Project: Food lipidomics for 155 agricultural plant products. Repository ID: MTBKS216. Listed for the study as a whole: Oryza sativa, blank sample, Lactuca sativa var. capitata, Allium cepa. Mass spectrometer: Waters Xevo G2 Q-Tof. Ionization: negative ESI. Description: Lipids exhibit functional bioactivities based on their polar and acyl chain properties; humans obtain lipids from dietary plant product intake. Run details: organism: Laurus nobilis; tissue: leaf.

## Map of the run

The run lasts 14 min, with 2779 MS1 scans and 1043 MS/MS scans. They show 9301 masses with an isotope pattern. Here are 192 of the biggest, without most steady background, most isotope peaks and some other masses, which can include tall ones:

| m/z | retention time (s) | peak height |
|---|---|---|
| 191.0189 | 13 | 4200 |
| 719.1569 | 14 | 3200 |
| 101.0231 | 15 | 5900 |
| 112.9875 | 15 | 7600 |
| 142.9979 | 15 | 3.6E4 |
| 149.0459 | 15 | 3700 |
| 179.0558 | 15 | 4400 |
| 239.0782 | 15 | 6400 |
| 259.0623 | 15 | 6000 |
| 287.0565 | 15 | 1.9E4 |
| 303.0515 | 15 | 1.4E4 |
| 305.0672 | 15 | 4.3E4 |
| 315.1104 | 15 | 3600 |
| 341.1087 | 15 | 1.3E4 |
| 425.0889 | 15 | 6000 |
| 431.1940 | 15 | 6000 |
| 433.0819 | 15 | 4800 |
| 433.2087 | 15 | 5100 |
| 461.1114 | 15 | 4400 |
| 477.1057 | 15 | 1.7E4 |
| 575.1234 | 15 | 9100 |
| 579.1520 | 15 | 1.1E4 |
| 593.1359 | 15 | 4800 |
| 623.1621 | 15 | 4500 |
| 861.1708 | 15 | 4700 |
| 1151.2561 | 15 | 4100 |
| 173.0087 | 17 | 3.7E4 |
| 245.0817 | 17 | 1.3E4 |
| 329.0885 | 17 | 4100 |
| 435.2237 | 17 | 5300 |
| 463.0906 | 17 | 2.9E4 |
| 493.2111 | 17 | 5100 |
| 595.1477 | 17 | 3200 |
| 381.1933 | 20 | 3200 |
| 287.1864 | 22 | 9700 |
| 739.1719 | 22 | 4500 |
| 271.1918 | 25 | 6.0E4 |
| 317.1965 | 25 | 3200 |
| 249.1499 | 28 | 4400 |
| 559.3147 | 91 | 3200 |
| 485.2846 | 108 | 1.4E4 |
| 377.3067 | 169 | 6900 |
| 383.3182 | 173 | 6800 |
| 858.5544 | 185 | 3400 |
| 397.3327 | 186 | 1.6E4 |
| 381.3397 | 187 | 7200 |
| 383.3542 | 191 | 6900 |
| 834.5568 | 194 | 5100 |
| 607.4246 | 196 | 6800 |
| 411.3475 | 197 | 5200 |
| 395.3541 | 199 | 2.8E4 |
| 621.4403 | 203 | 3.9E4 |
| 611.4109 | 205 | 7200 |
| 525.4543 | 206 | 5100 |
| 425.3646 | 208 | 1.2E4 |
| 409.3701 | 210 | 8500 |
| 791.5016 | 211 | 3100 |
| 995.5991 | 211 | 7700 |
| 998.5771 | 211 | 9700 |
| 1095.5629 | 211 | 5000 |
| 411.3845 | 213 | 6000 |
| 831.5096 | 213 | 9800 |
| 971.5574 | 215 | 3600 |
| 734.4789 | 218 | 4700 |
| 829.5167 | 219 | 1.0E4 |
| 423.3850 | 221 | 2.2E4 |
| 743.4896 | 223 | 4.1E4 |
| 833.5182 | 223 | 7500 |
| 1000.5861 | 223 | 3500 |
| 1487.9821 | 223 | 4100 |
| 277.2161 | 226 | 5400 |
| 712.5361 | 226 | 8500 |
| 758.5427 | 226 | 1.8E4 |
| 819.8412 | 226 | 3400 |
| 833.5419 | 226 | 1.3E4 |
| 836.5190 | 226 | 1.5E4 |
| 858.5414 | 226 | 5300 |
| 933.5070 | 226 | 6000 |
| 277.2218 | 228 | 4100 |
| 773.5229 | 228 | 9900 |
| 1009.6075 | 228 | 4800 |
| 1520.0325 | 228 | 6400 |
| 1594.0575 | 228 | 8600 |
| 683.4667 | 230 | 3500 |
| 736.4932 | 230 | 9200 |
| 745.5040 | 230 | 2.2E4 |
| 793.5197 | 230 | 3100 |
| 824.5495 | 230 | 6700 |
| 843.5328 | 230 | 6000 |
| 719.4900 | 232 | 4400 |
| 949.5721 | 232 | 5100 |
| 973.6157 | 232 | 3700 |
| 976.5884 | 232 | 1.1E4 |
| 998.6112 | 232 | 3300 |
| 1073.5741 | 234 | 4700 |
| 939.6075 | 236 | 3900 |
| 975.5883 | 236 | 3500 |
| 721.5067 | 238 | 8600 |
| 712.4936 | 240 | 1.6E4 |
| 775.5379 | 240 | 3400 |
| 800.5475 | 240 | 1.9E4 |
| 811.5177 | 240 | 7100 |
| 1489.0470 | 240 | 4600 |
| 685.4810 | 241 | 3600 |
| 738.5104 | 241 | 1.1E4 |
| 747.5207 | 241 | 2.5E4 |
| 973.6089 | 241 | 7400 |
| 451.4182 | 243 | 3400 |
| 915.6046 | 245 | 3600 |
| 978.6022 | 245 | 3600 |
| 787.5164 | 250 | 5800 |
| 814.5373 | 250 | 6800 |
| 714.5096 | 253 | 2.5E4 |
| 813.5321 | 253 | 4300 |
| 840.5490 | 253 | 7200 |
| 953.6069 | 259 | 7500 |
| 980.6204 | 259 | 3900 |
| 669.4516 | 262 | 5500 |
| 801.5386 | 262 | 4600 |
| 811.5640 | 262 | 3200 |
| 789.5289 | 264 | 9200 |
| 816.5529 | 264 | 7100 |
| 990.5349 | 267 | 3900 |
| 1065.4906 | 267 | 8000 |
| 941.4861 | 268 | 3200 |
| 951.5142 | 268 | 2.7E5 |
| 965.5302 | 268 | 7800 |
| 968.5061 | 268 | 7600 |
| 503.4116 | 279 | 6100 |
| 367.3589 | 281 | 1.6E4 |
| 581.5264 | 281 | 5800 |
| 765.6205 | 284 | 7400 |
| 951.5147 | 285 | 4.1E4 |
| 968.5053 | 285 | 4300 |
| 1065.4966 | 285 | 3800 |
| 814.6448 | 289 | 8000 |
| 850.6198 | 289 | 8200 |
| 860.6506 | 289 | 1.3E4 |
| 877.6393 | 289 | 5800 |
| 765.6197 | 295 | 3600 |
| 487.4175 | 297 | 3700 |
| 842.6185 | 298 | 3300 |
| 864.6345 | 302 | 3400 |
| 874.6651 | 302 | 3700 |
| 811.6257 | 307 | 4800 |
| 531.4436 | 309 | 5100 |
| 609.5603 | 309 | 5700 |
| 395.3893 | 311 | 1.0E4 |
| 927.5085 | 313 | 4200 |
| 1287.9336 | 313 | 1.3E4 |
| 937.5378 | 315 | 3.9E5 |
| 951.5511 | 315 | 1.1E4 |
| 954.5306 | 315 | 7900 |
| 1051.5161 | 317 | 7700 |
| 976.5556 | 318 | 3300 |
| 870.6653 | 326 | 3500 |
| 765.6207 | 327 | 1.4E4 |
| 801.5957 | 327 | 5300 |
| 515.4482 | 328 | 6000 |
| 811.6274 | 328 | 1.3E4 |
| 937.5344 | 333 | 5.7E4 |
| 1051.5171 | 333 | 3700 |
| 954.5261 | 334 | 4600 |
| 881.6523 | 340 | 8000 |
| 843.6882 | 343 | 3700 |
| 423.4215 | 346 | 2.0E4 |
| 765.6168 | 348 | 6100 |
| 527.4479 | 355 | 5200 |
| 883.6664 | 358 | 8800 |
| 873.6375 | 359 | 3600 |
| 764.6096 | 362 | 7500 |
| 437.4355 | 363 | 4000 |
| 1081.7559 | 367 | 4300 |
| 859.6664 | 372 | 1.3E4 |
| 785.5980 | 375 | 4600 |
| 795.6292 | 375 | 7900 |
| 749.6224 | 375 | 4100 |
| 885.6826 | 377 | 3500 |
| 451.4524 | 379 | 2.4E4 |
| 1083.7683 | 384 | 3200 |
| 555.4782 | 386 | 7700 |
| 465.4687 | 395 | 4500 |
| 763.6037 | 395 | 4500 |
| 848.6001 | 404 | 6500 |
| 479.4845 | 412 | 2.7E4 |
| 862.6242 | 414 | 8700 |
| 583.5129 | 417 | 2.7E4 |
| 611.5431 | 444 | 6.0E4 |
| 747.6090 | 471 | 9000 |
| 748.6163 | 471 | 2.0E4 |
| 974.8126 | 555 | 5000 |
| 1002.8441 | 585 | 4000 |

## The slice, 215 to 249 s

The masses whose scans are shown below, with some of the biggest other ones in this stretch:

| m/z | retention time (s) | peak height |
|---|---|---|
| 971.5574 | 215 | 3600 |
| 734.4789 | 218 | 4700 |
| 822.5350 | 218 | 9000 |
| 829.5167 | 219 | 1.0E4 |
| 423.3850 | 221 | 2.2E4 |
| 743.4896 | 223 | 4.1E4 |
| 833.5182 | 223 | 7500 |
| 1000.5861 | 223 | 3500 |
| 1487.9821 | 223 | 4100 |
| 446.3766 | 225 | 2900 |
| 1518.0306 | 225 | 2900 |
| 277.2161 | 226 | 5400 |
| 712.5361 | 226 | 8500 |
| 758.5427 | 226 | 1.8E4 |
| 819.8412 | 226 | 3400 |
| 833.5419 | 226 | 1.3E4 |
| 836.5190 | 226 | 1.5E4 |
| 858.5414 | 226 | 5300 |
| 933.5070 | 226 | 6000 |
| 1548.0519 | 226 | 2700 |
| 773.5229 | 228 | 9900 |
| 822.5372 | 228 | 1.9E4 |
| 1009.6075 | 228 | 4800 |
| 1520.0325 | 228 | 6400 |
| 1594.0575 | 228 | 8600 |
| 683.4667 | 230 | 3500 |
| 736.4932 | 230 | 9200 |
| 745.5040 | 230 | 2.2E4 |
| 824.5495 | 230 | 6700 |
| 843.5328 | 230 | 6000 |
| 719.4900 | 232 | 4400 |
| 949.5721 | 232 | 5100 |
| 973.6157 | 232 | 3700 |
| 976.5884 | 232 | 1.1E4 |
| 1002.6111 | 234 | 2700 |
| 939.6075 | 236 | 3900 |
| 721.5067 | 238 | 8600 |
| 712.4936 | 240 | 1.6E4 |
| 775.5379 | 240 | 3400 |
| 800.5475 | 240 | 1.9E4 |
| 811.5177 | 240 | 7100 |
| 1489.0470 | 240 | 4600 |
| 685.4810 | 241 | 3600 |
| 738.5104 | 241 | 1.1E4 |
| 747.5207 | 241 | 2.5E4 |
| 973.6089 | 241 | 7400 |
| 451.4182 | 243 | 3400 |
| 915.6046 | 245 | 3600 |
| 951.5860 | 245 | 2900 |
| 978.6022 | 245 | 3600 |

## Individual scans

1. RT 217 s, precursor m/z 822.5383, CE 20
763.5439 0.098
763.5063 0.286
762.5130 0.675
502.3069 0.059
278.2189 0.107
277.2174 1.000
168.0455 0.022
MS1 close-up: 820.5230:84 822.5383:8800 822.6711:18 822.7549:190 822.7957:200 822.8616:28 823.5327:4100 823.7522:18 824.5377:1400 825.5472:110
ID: Tentatively the lipid PC 36:6 (C44H76NO8P, [M+HCOO]-).

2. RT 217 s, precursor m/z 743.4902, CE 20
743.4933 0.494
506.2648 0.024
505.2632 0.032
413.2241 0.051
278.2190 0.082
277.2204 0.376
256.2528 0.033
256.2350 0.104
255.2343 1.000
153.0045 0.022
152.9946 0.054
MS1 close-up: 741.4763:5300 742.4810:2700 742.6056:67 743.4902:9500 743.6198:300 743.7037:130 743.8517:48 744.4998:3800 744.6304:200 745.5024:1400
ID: phosphatidylglycerol (or its isomer BMP); PG 16:0_18:3; C40H73O10P; [M-H]-.
Assigned peaks: 152.9946: C3H6O5P-; 255.2343: C16H31O2-; 277.2204: C18H29O2-; 743.4933: C40H72O10P- precursor

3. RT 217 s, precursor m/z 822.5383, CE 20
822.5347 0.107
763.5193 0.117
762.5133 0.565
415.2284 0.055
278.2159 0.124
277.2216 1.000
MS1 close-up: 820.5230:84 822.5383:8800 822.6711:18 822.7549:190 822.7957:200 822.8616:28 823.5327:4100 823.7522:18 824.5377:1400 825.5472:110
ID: Composition C45H77NO10P-; not identified further. Some main peaks are unassigned, so the spectrum may be mixed.

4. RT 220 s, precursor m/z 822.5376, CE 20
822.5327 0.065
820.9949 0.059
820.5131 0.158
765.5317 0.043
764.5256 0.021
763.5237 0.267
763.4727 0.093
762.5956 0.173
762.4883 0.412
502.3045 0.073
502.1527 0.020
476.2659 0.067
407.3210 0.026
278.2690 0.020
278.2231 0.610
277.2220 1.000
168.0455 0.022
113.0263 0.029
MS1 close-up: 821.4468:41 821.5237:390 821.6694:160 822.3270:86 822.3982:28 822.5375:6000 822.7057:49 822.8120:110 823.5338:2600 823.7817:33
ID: Ion formula probably C45H77NO10P-. A better scan would help confirm this.

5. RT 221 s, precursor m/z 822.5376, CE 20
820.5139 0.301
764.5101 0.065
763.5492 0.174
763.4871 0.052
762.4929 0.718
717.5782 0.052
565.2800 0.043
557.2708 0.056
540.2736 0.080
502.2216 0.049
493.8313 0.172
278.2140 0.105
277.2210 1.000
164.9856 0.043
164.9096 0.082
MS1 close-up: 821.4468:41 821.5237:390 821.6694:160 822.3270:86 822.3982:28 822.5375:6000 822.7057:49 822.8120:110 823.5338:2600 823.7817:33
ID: Ion formula probably C45H77NO10P-. A better scan would help confirm this.

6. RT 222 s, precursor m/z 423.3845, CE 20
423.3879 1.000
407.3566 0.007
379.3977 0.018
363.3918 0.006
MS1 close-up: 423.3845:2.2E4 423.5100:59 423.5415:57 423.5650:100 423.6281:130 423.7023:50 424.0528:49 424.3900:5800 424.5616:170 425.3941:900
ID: Ion formula probably C27H51O3-. (p = 0.68).
Assigned peaks: 379.3977: C26H51O- loss of CO2; 407.3566: C26H47O3- loss of CH4; 423.3879: C27H51O3- precursor
Ranked candidates for C27H52O3 [M-H]-: 2-(2-methylpropyl)-8-oxotricosanoic acid, CCCCCCCCCCCCCCCC(=O)CCCCCC(CC(C)C)C(=O)O, p=9%; 18-methyl-2-(5-methylhexyl)-3-oxononadecanoic acid, CC(C)CCCCCCCCCCCCCCC(=O)C(CCCCC(C)C)C(=O)O, p=3%; something else, p=88%

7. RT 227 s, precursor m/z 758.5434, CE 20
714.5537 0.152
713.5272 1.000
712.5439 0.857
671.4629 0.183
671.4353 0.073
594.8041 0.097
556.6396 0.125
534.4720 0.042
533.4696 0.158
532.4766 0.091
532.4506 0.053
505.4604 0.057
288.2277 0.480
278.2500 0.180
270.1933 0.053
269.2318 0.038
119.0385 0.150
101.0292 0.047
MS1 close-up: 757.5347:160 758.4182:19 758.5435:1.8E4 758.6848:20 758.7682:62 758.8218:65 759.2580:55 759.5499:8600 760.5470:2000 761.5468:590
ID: Composition C41H76NO11-; not identified further. A better scan would help confirm this. (p = 0.96).
Assigned peaks: 278.2500: C18H32NO-; 505.4604: C33H61O3-; 532.4766: C34H62NO3-; 533.4696: C38H61O-; 671.4353: C36H63O11- loss of C5H13N; 712.5439: C40H74NO9- loss of CH2O2; 713.5272: C40H73O10- loss of CH3NO; 714.5537: C40H76NO9- loss of CO2

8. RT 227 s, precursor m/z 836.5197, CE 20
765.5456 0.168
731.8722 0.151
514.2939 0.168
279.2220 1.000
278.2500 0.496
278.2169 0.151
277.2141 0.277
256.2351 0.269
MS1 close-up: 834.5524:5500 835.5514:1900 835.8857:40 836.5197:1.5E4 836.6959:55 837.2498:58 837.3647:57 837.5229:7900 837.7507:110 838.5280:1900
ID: Ion formula probably C43H80ClNO10P-. This ion alone may not settle the call. (p = 0.52).
Assigned peaks: 278.2500: C18H32NO-

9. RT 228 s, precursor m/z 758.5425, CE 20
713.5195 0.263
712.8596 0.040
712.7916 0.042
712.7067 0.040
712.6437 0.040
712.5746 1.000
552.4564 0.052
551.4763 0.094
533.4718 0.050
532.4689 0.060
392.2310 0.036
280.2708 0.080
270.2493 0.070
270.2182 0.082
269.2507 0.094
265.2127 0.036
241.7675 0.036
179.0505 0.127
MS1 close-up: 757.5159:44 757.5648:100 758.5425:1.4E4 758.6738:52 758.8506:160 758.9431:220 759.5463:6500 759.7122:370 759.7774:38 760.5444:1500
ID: Ion formula probably C41H76NO11-. A better scan would help confirm this. Some main peaks are unassigned, so the spectrum may be mixed.

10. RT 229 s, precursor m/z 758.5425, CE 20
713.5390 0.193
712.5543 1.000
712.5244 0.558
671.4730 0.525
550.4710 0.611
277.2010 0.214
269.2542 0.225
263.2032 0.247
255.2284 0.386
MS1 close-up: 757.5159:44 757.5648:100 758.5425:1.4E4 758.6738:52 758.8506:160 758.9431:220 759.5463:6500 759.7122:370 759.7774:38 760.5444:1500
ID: Composition C41H76NO11-; not identified further. A better scan would help confirm this.

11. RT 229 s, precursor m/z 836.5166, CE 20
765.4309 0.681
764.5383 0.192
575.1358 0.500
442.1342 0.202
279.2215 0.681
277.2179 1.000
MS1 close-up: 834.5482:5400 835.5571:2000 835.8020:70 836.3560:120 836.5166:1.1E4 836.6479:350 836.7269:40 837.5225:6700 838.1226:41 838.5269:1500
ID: Ion formula probably C43H80ClNO10P-. This ion alone may not settle the call. (p = 0.57).
Assigned peaks: 277.2179: C18H29O2-

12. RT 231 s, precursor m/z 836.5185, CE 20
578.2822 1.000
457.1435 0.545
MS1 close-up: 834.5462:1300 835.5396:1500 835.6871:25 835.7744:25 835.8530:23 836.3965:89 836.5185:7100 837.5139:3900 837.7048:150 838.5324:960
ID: Ion formula probably C43H80ClNO10P-. This ion alone may not settle the call. (p = 0.65).
Assigned peaks: 578.2822: C24H50ClNO10P-

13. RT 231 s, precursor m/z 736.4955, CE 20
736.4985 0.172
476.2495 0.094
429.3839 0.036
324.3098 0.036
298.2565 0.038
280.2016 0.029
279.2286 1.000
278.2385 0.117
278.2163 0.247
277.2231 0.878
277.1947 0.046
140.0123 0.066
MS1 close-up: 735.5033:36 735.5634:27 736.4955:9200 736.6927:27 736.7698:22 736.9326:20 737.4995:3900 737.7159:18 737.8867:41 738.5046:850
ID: Composition C41H71NO8P-; not identified further. (p = 1.00). Class: Glycerophospholipids.
Assigned peaks: 140.0123: C2H7NO4P-; 736.4985: C41H71NO8P- precursor

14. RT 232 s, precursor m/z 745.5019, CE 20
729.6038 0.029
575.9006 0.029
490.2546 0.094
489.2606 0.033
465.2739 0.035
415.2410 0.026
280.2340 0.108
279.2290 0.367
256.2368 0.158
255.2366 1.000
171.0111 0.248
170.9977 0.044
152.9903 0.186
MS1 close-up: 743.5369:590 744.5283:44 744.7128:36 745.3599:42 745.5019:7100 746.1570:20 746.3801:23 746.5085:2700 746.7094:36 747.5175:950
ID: Composition C40H74O10P-; not identified further. A better scan would help confirm this. Some main peaks are unassigned, so the spectrum may be mixed.

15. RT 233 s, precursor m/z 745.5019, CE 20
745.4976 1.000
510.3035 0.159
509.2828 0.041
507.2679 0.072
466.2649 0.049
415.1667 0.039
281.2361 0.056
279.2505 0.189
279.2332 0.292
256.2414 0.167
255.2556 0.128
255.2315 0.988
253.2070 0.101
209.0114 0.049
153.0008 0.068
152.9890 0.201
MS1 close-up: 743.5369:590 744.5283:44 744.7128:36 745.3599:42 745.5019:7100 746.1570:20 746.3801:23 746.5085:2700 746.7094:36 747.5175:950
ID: C40H74O10P-; most likely C40H75O10P as [M-H]-. No structure assigned. (p = 0.88). Class: Glycerophospholipids.
Assigned peaks: 209.0114: C9H5O6-; 255.2315: C16H31O2-; 279.2332: C18H31O2-; 507.2679: C24H44O9P-; 509.2828: C24H46O9P-; 745.4976: C40H74O10P- precursor

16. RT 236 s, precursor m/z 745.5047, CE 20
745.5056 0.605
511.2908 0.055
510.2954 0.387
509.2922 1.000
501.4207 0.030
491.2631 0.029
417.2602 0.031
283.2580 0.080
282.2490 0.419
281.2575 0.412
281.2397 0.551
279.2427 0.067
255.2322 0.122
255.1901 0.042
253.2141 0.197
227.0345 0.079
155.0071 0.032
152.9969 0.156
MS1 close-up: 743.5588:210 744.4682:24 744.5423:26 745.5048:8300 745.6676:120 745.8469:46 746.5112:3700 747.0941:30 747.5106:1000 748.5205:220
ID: C40H74O10P-; most likely C40H75O10P as [M-H]-. No structure assigned. (p = 0.83).
Assigned peaks: 152.9969: C3H6O5P-; 255.2322: C16H31O2-; 509.2922: C24H46O9P-; 745.5056: C40H74O10P- precursor

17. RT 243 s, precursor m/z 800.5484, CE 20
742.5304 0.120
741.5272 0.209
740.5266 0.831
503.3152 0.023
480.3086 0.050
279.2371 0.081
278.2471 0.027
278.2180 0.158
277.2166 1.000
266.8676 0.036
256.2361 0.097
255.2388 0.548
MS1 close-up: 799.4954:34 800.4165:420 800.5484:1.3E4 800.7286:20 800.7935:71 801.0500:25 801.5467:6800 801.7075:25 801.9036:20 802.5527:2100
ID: C43H79NO10P-; most likely C42H78NO8P as [M+HCOO]-. No structure assigned. (p = 1.00). Class: Glycerophospholipids.
Assigned peaks: 277.2166: C18H29O2-; 480.3086: C23H47NO7P-; 740.5266: C41H75NO8P- loss of C2H4O2

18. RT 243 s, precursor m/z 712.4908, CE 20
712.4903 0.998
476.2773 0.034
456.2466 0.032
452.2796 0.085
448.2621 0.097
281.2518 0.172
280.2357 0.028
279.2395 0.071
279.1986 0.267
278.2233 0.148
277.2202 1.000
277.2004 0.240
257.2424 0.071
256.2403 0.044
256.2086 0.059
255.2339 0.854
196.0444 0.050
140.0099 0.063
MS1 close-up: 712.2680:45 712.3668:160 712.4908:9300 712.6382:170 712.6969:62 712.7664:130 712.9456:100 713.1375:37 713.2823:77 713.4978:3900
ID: Fragments are those of a phosphatidylethanolamine. Mass fits PE 16:0_18:3, C39H72NO8P, as [M-H]-.
Assigned peaks: 255.2339: C16H31O2-; 256.2086: C18H26N-; 277.2004: C14H29O5-; 277.2202: C18H29O2-; 279.1986: C17H27O3-; 281.2518: C18H33O2-; 452.2796: C21H43NO7P-; 712.4903: C39H71NO8P- precursor

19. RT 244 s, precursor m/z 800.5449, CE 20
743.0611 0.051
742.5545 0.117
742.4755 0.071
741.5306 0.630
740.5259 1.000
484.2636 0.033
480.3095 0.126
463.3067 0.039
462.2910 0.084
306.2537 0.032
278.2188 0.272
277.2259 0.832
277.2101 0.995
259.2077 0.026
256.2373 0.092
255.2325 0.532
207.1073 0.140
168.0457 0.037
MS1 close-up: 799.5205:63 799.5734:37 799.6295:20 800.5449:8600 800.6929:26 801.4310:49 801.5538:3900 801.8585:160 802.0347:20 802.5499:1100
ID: C43H79NO10P-; most likely C42H78NO8P as [M+HCOO]-. No structure assigned. (p = 1.00). Class: Glycerophospholipids.
Assigned peaks: 255.2325: C16H31O2-; 480.3095: C23H47NO7P-; 740.5259: C41H75NO8P- loss of C2H4O2

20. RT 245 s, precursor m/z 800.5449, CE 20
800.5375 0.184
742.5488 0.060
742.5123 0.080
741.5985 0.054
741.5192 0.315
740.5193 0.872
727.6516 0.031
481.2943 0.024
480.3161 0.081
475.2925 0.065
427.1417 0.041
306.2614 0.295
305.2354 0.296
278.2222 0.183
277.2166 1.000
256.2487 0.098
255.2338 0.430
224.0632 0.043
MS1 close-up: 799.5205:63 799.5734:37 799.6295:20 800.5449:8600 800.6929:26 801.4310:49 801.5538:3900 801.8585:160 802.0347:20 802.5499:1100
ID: [M+HCOO]- of PC 16:0_18:3, C42H78NO8P (rule-based lipid annotation).
Assigned peaks: 255.2338: C16H31O2-; 277.2166: C18H29O2-; 305.2354: C16H33O5-; 740.5193: C41H75NO8P- loss of C2H4O2; 800.5375: C43H79NO10P- precursor

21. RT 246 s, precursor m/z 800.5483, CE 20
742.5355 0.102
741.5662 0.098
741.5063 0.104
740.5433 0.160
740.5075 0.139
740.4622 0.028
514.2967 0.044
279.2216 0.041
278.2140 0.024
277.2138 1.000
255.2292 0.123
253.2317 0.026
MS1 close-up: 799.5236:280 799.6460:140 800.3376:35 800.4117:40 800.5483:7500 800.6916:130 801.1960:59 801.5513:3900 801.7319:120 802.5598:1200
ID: Ion formula probably C43H79NO10P-. Some main peaks are unassigned, so the spectrum may be mixed.

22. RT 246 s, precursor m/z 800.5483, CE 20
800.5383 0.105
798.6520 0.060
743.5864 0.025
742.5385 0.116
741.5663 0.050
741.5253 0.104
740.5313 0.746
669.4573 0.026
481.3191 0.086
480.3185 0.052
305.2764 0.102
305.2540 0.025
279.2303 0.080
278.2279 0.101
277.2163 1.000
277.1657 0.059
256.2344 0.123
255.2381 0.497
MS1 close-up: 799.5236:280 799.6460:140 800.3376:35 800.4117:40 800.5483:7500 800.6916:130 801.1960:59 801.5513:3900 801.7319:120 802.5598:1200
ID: C43H79NO10P-; most likely C42H78NO8P as [M+HCOO]-. No structure assigned.

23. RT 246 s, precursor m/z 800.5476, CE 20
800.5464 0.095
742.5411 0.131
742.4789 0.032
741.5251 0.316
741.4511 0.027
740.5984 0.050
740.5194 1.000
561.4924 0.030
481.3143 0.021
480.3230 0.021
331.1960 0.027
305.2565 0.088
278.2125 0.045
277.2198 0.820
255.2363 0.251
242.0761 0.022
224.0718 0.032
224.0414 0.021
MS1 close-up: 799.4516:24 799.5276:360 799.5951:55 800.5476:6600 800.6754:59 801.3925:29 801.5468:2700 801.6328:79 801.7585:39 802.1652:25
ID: The fragments point to phosphatidylcholine: PC 16:0_18:3, C42H78NO8P, [M+HCOO]-.
Assigned peaks: 277.2198: C18H29O2-; 278.2125: C17H28NO2-; 740.5194: C41H75NO8P- loss of C2H4O2; 800.5464: C43H79NO10P- precursor

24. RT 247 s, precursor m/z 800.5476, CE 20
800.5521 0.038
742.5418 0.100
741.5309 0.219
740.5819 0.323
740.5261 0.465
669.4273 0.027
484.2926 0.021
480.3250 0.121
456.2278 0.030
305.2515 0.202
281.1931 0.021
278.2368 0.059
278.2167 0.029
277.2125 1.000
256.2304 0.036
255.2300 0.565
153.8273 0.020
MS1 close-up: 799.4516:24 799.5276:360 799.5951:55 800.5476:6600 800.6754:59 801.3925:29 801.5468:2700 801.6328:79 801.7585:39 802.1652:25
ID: Composition C43H79NO10P-; not identified further. Some main peaks are unassigned, so the spectrum may be mixed.

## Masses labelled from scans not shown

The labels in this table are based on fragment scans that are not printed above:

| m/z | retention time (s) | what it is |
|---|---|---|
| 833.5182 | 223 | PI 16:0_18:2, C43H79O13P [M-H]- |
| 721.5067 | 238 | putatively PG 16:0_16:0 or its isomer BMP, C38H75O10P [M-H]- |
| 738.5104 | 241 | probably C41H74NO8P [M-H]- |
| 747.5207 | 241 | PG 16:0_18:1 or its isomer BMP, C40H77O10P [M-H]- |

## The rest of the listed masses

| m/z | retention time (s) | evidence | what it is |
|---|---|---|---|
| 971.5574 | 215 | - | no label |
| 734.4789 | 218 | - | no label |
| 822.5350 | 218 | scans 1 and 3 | tentatively PC 36:6, C44H76NO8P [M+HCOO]- |
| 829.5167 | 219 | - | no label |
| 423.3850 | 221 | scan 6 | tentatively C27H51O3- |
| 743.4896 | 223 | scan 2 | PG 16:0_18:3 or its isomer BMP, C40H73O10P [M-H]- |
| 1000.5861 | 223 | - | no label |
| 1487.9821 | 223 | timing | probably [2M-H]- of the molecule that gives 743.4896 (PG 16:0_18:3 or its isomer BMP) |
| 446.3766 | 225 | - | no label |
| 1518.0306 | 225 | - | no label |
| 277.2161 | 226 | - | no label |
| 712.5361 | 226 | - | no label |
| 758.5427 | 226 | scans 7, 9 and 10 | probably C41H76NO11- |
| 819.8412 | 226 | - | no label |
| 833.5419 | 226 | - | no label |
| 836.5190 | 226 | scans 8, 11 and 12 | tentatively C43H80ClNO10P- |
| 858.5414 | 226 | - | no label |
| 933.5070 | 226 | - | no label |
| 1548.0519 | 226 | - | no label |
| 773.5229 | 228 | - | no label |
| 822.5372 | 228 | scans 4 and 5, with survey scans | probably an isotope peak of 819.5282, and not the ion that its scan alone suggests |
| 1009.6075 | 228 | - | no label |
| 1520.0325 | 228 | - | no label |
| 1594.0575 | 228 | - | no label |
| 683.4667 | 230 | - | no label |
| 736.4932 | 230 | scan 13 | C41H71NO8P- |
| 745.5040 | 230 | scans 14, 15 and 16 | probably C40H75O10P [M-H]- |
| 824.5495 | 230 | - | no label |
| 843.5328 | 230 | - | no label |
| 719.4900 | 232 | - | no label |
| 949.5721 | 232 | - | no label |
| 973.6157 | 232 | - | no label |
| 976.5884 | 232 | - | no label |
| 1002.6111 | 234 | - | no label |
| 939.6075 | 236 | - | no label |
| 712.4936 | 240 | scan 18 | PE 16:0_18:3, C39H72NO8P [M-H]- |
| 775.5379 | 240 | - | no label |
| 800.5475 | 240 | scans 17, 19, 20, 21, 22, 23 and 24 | PC 16:0_18:3, C42H78NO8P [M+HCOO]- |
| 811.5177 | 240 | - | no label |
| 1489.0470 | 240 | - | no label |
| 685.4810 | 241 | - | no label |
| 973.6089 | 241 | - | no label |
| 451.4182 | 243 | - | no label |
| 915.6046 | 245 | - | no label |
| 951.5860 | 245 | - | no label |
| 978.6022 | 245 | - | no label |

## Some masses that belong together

- At 223 s, 2 masses probably come from one molecule, PG 16:0_18:3 or its isomer BMP (C40H73O10P): 743.4896 [M-H]- and 1487.9821 [2M-H]-.